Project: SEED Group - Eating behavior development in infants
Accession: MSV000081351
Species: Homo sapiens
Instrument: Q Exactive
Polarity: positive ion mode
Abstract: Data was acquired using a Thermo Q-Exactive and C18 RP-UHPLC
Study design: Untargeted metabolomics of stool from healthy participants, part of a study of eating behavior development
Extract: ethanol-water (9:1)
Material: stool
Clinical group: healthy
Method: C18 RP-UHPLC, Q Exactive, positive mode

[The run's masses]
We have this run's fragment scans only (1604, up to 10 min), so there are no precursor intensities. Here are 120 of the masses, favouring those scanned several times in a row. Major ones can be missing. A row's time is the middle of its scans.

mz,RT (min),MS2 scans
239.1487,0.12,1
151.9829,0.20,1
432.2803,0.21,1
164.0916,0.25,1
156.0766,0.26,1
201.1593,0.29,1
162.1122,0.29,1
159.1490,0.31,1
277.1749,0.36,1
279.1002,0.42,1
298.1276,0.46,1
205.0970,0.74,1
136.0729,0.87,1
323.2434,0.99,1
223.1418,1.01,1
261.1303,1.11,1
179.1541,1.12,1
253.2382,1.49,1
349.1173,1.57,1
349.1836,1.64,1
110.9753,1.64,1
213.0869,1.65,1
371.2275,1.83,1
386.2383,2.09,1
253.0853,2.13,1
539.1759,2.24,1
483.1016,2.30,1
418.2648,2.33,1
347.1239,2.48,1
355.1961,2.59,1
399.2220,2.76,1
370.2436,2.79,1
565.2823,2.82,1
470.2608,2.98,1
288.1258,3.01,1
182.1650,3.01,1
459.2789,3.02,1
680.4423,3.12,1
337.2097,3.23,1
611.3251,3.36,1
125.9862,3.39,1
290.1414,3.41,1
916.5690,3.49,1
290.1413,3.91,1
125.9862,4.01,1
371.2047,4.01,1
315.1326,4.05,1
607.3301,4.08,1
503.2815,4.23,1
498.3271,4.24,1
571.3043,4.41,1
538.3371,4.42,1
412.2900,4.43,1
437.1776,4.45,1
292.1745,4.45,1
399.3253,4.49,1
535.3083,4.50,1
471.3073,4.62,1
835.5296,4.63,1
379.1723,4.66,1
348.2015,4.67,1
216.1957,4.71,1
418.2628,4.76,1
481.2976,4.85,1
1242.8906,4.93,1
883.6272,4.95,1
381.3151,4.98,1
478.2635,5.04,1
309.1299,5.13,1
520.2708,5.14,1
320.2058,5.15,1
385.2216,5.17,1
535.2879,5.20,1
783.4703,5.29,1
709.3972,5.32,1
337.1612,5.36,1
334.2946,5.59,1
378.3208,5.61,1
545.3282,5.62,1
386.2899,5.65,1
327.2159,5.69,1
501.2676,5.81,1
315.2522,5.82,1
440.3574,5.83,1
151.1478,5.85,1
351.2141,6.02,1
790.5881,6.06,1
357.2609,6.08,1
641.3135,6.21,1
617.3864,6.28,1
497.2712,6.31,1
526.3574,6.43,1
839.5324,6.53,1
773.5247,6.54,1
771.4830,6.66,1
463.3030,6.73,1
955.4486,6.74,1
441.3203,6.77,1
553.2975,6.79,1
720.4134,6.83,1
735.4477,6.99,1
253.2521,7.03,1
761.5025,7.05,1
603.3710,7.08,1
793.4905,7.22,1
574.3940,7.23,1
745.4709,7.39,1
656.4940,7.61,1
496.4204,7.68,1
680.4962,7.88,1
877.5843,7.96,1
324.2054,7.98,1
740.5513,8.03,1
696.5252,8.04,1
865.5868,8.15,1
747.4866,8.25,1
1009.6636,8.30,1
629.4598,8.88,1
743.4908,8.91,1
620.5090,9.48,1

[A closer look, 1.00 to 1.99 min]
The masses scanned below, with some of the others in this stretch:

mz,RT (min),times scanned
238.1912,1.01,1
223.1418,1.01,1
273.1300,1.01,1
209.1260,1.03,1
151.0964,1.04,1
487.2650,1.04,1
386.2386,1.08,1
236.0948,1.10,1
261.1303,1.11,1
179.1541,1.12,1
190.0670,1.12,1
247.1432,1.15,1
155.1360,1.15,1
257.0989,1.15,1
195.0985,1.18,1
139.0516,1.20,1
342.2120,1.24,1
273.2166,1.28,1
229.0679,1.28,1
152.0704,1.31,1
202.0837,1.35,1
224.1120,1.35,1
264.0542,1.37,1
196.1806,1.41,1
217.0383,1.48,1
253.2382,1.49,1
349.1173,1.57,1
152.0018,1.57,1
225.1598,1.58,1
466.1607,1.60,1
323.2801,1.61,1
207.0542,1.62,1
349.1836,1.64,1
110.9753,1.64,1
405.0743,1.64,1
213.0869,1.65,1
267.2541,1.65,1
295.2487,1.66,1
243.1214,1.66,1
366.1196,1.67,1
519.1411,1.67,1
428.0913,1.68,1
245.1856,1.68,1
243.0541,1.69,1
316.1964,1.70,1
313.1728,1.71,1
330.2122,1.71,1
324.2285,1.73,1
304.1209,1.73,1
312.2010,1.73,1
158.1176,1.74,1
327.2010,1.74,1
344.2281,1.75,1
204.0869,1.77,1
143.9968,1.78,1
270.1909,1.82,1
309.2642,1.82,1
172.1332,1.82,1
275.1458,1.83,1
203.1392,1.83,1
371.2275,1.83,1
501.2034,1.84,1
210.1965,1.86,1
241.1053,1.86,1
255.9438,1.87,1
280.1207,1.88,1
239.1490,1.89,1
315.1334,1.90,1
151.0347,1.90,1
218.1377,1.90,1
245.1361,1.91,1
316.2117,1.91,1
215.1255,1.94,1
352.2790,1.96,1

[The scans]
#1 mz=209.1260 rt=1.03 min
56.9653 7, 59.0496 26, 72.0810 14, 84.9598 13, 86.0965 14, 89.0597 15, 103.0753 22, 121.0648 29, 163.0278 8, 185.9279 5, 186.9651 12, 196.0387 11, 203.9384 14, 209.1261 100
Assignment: Tentatively N-(5-acetamidopentyl)acetamide, CC(=O)NCCCCCNC(C)=O (C9H18N2O2, [M+Na]+). This ion alone may not settle the call.
Peak assignments: 59.0496 = C3H7O+; 72.0810 = C4H10N+; 86.0965 = C5H12N+; 103.0753 = C5H11O2+; 121.0648 = C8H9O+; 209.1261 = C9H18N2NaO2+ (precursor)

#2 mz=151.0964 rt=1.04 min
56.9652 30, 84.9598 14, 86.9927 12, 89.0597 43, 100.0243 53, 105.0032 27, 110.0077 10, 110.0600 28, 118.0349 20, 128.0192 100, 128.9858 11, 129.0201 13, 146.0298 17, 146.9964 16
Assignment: C6H15O4+; most likely C6H14O4 as [M+H]+. No structure assigned. Much of the strong signal is not assigned to this ion.

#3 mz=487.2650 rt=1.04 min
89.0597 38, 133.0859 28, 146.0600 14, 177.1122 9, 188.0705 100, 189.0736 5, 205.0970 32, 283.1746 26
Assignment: Tentative formulas, best first: C23H39N2O9+, score 0.51. Under C23H39N2O9+: fragment formulas: 283.1746 C12H27O7+, 205.0970 C11H13N2O2+, 188.0705 C11H10NO2+, 177.1122 C8H17O4+, 146.0600 C9H8NO+, 89.0597 C4H9O2+. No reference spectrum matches.

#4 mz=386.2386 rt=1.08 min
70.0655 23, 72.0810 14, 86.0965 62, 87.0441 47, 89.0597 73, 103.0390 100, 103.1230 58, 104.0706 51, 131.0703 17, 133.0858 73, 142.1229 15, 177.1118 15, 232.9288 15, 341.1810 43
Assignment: Ion formula C16H36NO9+; adduct and structure open. This scan alone may not settle the call.
Peak assignments: 87.0441 = C4H7O2+; 89.0597 = C4H9O2+; 103.0390 = C4H7O3+; 131.0703 = C6H11O3+; 177.1118 = C8H17O4+; 341.1810 = C14H29O9+

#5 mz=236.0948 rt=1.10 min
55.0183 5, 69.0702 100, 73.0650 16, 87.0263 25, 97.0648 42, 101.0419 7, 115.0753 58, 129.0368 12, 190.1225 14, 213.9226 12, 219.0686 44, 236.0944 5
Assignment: Ion formula C9H18NO4S+; adduct and structure open. Class: Carboxylic acids and derivatives.
Peak assignments: 55.0183 = C3H3O+; 69.0702 = C5H9+; 73.0650 = C4H9O+; 87.0263 = C4H7S+; 97.0648 = C6H9O+; 101.0419 = C5H9S+; 115.0753 = C6H11O2+; 129.0368 = C6H9OS+; 219.0686 = C9H15O4S+; 236.0944 = C9H18NO4S+ (precursor)

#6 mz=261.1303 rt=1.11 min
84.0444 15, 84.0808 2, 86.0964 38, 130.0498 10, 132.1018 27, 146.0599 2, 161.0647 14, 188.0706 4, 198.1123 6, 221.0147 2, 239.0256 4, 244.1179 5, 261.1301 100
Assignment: Small ions: 132.1018 C6H14NO2+, 86.0964 C5H12N+, 84.0444 C4H6NO+. Possible markers: 86.0964 (leucine or isoleucine immonium), 84.0444 (glutamate or glutamine fragment). No formula scored well. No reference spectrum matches.

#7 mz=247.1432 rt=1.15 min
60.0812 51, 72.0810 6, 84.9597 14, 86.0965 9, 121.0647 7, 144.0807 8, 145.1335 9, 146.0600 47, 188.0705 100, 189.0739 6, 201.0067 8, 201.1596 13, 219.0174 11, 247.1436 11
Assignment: C14H18N2O2, [M+H]+: Hypaphorine or an isomer (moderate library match). C[N+](C)(C)C(Cc1c[nH]c2ccccc12)C(=O)[O-]. (Organic acids and derivatives > Carboxylic acids and derivatives).
Peak assignments: 60.0812 = C3H10N+; 144.0807 = C10H10N+; 146.0600 = C9H8NO+; 188.0705 = C11H10NO2+; 247.1436 = C14H19N2O2+ (precursor)

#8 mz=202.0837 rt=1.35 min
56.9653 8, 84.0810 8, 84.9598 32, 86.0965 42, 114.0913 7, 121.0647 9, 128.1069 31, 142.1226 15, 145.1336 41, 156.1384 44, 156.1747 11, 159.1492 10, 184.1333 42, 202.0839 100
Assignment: Ion formula C10H13NNaO2+; adduct and structure open. This ion alone may not settle the call. Much of the strong signal is not assigned to this ion.

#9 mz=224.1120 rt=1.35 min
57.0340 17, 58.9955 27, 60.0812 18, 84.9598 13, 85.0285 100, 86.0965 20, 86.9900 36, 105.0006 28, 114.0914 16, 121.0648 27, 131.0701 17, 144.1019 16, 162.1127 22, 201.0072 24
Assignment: Small ions: 162.1127 C7H16NO3+, 144.1019 C7H14NO2+, 131.0701 C6H11O3+, 121.0648 C8H9O+, 114.0914 C6H12NO+, 86.0965 C5H12N+, 60.0812 C3H10N+, 57.0340 C3H5O+. Possible markers: 86.0965 (leucine or isoleucine immonium). No formula scored well. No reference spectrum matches.

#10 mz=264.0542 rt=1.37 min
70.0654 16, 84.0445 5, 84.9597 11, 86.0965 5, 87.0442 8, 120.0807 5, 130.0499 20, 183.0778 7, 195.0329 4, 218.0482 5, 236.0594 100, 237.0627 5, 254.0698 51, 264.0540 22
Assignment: Reads as metal adduct ion.

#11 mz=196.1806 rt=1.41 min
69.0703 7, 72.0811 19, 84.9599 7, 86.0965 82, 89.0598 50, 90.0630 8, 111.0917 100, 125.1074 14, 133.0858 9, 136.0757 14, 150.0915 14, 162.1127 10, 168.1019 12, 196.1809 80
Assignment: Ion formula probably C11H22N3+.
Chance of each structure for C11H21N3 [M+H]+: di(piperidin-1-yl)methanimine, N=C(N1CCCCC1)N1CCCCC1 0.23; none of these 0.77
Peak assignments: 69.0703 = C5H9+; 72.0811 = C4H10N+; 86.0965 = C5H12N+; 111.0917 = C6H11N2+; 125.1074 = C7H13N2+; 196.1809 = C11H22N3+ (precursor)

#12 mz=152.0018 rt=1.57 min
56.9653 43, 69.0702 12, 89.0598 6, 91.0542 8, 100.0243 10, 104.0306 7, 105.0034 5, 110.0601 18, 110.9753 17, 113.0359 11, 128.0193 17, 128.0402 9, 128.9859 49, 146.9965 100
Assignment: Reads as metal adduct ion.

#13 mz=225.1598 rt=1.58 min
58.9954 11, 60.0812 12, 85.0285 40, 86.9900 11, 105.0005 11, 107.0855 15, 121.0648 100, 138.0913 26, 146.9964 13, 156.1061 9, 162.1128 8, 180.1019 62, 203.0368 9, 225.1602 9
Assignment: Ion formula C12H21N2O2+; adduct and structure open.
Chance of each structure for C12H17NO2 [M+NH4]+: C4 0 N-Acyl Tyramine, CCCC(=O)NCCc1ccc(O)cc1 0.13; none of these 0.87
Peak assignments: 60.0812 = C3H10N+; 85.0285 = C4H5O2+; 107.0855 = C8H11+; 121.0648 = C8H9O+; 138.0913 = C8H12NO+; 180.1019 = C10H14NO2+; 225.1602 = C12H21N2O2+ (precursor)

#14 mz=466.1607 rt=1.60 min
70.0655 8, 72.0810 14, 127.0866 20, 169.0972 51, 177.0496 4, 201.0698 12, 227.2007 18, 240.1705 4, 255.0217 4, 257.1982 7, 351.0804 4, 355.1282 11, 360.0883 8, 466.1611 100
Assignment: Small ions: 169.0972 C8H13N2O2+, 127.0866 C6H11N2O+, 72.0810 C4H10N+, 70.0655 C4H8N+. Tentative formulas, best first: C19H29N3NaO7S+, score 0.13. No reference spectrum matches.

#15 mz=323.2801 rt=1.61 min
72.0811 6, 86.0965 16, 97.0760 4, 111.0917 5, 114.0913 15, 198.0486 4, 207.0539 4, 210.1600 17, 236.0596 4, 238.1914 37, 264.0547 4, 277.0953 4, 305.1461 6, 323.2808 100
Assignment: Ion formula probably C18H35N4O+.
Peak assignments: 72.0811 = C4H10N+; 86.0965 = C5H12N+; 97.0760 = C5H9N2+; 111.0917 = C6H11N2+; 114.0913 = C6H12NO+; 210.1600 = C11H20N3O+; 238.1914 = C13H24N3O+; 323.2808 = C18H35N4O+ (precursor)

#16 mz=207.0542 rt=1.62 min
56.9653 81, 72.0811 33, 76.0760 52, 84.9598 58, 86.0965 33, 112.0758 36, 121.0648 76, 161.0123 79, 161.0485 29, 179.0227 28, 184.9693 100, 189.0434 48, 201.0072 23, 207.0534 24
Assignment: Likely calcium adduct ion: CaC6H15O5+.

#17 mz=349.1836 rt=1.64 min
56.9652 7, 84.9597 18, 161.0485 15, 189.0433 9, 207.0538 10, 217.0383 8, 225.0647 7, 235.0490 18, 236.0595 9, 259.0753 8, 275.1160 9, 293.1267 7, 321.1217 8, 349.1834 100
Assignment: Likely calcium adduct ion: CaC14H33N2O3S+.

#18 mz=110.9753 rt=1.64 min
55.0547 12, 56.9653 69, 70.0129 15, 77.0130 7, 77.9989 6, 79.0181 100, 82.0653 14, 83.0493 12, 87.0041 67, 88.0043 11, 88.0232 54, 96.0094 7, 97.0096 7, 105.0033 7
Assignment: No formula scored well. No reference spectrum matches.

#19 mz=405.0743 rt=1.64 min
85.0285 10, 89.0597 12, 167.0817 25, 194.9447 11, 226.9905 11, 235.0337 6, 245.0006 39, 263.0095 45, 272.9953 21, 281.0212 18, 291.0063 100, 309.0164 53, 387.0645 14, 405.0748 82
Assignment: Losses from the precursor: H2O to 387.0645. Small ions: 167.0817 C8H11N2O2+, 89.0597 C4H9O2+, 85.0285 C4H5O2+. No formula scored well. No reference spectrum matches.

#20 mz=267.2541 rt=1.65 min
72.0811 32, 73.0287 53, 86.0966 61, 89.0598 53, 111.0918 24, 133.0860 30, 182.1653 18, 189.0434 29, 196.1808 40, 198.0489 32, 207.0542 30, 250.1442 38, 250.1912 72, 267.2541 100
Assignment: Small ions: 111.0918 C6H11N2+, 86.0966 C5H12N+, 72.0811 C4H10N+. Possible markers: 86.0966 (leucine or isoleucine immonium). No formula scored well. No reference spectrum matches.

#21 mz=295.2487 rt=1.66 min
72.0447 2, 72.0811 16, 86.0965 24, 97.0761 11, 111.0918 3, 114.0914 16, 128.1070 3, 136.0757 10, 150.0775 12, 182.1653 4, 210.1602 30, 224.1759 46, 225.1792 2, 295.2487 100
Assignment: Small ions: 136.0757 C8H10NO+, 128.1070 C7H14NO+, 114.0914 C6H12NO+, 111.0918 C6H11N2+, 97.0761 C5H9N2+, 86.0965 C5H12N+, 72.0811 C4H10N+. Possible markers: 136.0757 (tyrosine immonium), 86.0965 (leucine or isoleucine immonium). Tentative formulas, best first: C16H31N4O+, score 0.42. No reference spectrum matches.

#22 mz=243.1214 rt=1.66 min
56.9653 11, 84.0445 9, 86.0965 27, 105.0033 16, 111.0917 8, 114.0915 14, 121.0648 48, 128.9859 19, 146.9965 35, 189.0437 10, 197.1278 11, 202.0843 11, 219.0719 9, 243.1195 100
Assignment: Small ions: 121.0648 C8H9O+, 114.0915 C6H12NO+, 111.0917 C6H11N2+, 86.0965 C5H12N+, 84.0445 C4H6NO+. Possible markers: 86.0965 (leucine or isoleucine immonium), 84.0445 (glutamate or glutamine fragment). No formula scored well. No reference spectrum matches.

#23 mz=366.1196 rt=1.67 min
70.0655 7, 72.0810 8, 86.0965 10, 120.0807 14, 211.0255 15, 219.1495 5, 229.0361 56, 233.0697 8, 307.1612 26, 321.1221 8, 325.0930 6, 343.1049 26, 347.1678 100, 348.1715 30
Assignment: Small ions: 120.0807 C8H10N+, 86.0965 C5H12N+, 72.0810 C4H10N+, 70.0655 C4H8N+. No formula scored well. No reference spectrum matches.

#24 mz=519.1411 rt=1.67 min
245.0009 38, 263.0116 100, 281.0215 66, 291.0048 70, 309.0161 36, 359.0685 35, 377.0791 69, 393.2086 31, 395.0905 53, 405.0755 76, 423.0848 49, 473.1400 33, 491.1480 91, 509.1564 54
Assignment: Losses from the precursor: CO to 491.1480. No formula scored well. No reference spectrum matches.

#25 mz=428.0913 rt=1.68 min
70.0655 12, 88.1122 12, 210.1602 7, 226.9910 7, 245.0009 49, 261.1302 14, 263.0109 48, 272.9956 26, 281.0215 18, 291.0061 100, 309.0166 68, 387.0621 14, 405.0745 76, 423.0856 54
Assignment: Small ions: 88.1122 C5H14N+, 70.0655 C4H8N+. No formula scored well. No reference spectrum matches.

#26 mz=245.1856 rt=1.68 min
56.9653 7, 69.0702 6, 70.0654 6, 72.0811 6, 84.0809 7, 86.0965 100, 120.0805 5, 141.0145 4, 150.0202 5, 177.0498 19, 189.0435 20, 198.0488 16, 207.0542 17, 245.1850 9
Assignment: C12H25N2O3+; most likely C12H24N2O3 as [M+H]+. No structure assigned. Class: Carboxylic acids and derivatives.
Peak assignments: 69.0702 = C5H9+; 70.0654 = C4H8N+; 72.0811 = C4H10N+; 84.0809 = C5H10N+; 86.0965 = C5H12N+; 120.0805 = C8H10N+; 245.1850 = C12H25N2O3+ (precursor)

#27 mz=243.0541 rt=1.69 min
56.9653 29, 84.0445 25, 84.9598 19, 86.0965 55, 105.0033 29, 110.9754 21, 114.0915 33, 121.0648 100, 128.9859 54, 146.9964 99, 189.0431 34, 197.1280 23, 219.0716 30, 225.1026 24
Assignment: Small ions: 121.0648 C8H9O+, 84.0445 C4H6NO+. Possible markers: 84.0445 (glutamate or glutamine fragment). No formula scored well. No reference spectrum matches.

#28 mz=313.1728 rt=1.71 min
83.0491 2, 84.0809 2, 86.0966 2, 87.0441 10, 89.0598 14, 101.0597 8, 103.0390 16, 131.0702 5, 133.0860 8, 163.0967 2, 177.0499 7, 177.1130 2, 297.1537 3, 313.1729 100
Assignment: Ion formula C13H26N2NaO5+; adduct and structure open. This ion alone may not settle the call.
Peak assignments: 83.0491 = C5H7O+; 84.0809 = C5H10N+; 86.0966 = C5H12N+; 87.0441 = C4H7O2+; 89.0598 = C4H9O2+; 101.0597 = C5H9O2+; 103.0390 = C4H7O3+; 131.0702 = C6H11O3+; 163.0967 = C7H15O4+; 177.0499 = C5H9N2O5+; 177.1130 = C8H17O4+; 313.1729 = C13H26N2NaO5+ (precursor)

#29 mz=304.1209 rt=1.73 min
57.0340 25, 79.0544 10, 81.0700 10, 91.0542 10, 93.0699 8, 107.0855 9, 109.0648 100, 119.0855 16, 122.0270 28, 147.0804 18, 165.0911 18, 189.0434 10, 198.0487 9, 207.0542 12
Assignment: C13H22NO5S+; most likely C13H21NO5S as [M+H]+. No structure assigned.
Peak assignments: 57.0340 = C3H5O+; 79.0544 = C6H7+; 81.0700 = C6H9+; 91.0542 = C7H7+; 93.0699 = C7H9+; 107.0855 = C8H11+; 109.0648 = C7H9O+; 119.0855 = C9H11+; 122.0270 = C3H8NO2S+; 147.0804 = C10H11O+; 165.0911 = C10H13O2+

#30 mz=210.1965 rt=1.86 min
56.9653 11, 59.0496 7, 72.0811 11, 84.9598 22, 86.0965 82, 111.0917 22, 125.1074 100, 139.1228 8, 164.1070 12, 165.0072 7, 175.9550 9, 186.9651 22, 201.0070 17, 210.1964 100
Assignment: Ion formula probably C12H24N3+.
Peak assignments: 72.0811 = C4H10N+; 86.0965 = C5H12N+; 111.0917 = C6H11N2+; 125.1074 = C7H13N2+; 139.1228 = C8H15N2+; 210.1964 = C12H24N3+ (precursor)

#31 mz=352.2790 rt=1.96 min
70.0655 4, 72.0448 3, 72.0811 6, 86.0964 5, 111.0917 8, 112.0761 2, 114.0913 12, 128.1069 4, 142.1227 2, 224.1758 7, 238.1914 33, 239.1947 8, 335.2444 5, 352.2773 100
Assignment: Small ions: 142.1227 C8H16NO+, 128.1069 C7H14NO+, 114.0913 C6H12NO+, 112.0761 C6H10NO+, 111.0917 C6H11N2+, 86.0964 C5H12N+, 72.0811 C4H10N+, 72.0448 C3H6NO+, 70.0655 C4H8N+. Possible markers: 86.0964 (leucine or isoleucine immonium). No formula scored well. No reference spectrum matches.

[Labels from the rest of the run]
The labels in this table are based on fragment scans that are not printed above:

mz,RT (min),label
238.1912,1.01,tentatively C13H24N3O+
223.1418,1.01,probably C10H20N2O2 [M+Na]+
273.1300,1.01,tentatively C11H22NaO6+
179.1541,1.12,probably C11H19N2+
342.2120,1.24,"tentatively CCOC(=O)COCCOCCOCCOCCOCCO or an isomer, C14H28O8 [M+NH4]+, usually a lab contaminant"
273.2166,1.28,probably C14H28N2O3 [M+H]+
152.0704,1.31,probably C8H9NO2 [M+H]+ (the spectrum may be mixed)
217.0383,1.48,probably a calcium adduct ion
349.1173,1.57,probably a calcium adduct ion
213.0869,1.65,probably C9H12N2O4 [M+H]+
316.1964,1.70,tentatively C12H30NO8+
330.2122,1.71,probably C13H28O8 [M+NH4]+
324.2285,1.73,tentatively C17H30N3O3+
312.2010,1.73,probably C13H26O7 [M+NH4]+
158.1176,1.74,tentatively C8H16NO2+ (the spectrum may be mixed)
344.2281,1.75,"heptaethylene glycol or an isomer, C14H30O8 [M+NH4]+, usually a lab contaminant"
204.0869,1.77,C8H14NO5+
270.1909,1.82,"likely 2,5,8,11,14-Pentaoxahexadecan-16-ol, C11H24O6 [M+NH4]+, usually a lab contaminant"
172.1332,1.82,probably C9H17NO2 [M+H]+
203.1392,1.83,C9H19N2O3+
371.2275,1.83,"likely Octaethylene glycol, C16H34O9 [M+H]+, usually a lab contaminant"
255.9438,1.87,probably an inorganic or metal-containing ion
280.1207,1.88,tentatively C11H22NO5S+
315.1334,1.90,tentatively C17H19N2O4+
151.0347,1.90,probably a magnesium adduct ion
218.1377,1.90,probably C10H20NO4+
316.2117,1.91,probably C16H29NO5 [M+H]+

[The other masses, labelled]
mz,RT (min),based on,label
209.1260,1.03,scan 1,"tentatively N-(5-acetamidopentyl)acetamide, C9H18N2O2 [M+Na]+"
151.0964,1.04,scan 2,probably C6H14O4 [M+H]+ (the spectrum may be mixed)
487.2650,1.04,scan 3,unassigned
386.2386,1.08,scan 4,probably C16H36NO9+
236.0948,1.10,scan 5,C9H18NO4S+
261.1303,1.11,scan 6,unassigned
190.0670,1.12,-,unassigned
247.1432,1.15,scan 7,"tentatively Hypaphorine or an isomer, C14H18N2O2 [M+H]+"
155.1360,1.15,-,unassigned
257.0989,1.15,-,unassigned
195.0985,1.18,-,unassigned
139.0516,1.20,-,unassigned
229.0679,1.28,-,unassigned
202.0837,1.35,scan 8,probably C10H13NNaO2+ (the spectrum may be mixed)
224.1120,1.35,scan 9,unassigned
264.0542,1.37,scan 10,probably a metal adduct ion
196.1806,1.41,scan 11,tentatively C11H22N3+
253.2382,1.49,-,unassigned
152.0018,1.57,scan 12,probably a metal adduct ion
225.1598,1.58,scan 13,C12H21N2O2+
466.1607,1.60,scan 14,unassigned
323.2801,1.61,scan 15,tentatively C18H35N4O+
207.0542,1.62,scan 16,probably a calcium adduct ion
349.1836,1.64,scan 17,probably a calcium adduct ion
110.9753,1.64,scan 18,unassigned
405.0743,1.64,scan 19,unassigned
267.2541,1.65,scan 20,unassigned
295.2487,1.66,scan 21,unassigned
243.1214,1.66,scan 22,unassigned
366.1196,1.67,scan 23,unassigned
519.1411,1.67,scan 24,unassigned
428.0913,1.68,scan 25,unassigned
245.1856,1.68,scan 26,probably C12H24N2O3 [M+H]+
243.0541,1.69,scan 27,unassigned
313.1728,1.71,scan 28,probably C13H26N2NaO5+
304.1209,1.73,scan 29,probably C13H21NO5S [M+H]+
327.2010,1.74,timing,"probably [M+H]+ of the molecule that gives 344.2281 (heptaethylene glycol or an isomer), usually a lab contaminant"
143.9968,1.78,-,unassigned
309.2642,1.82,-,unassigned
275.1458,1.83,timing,"probably [M+Na]+ of the molecule that gives 270.1909 (likely 2,5,8,11,14-Pentaoxahexadecan-16-ol), usually a lab contaminant"
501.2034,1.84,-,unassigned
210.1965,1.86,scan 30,tentatively C12H24N3+
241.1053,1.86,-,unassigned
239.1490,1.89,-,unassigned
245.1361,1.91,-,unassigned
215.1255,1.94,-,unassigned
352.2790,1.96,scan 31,unassigned

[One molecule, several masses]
- At 1.75 min, 2 masses probably come from one molecule, heptaethylene glycol or an isomer (C14H30O8), usually a lab contaminant: 344.2281 [M+NH4]+ and 327.2010 [M+H]+.
- At 1.82 min, 2 masses probably come from one molecule, likely 2,5,8,11,14-Pentaoxahexadecan-16-ol (C11H24O6), usually a lab contaminant: 270.1909 [M+NH4]+ and 275.1458 [M+Na]+.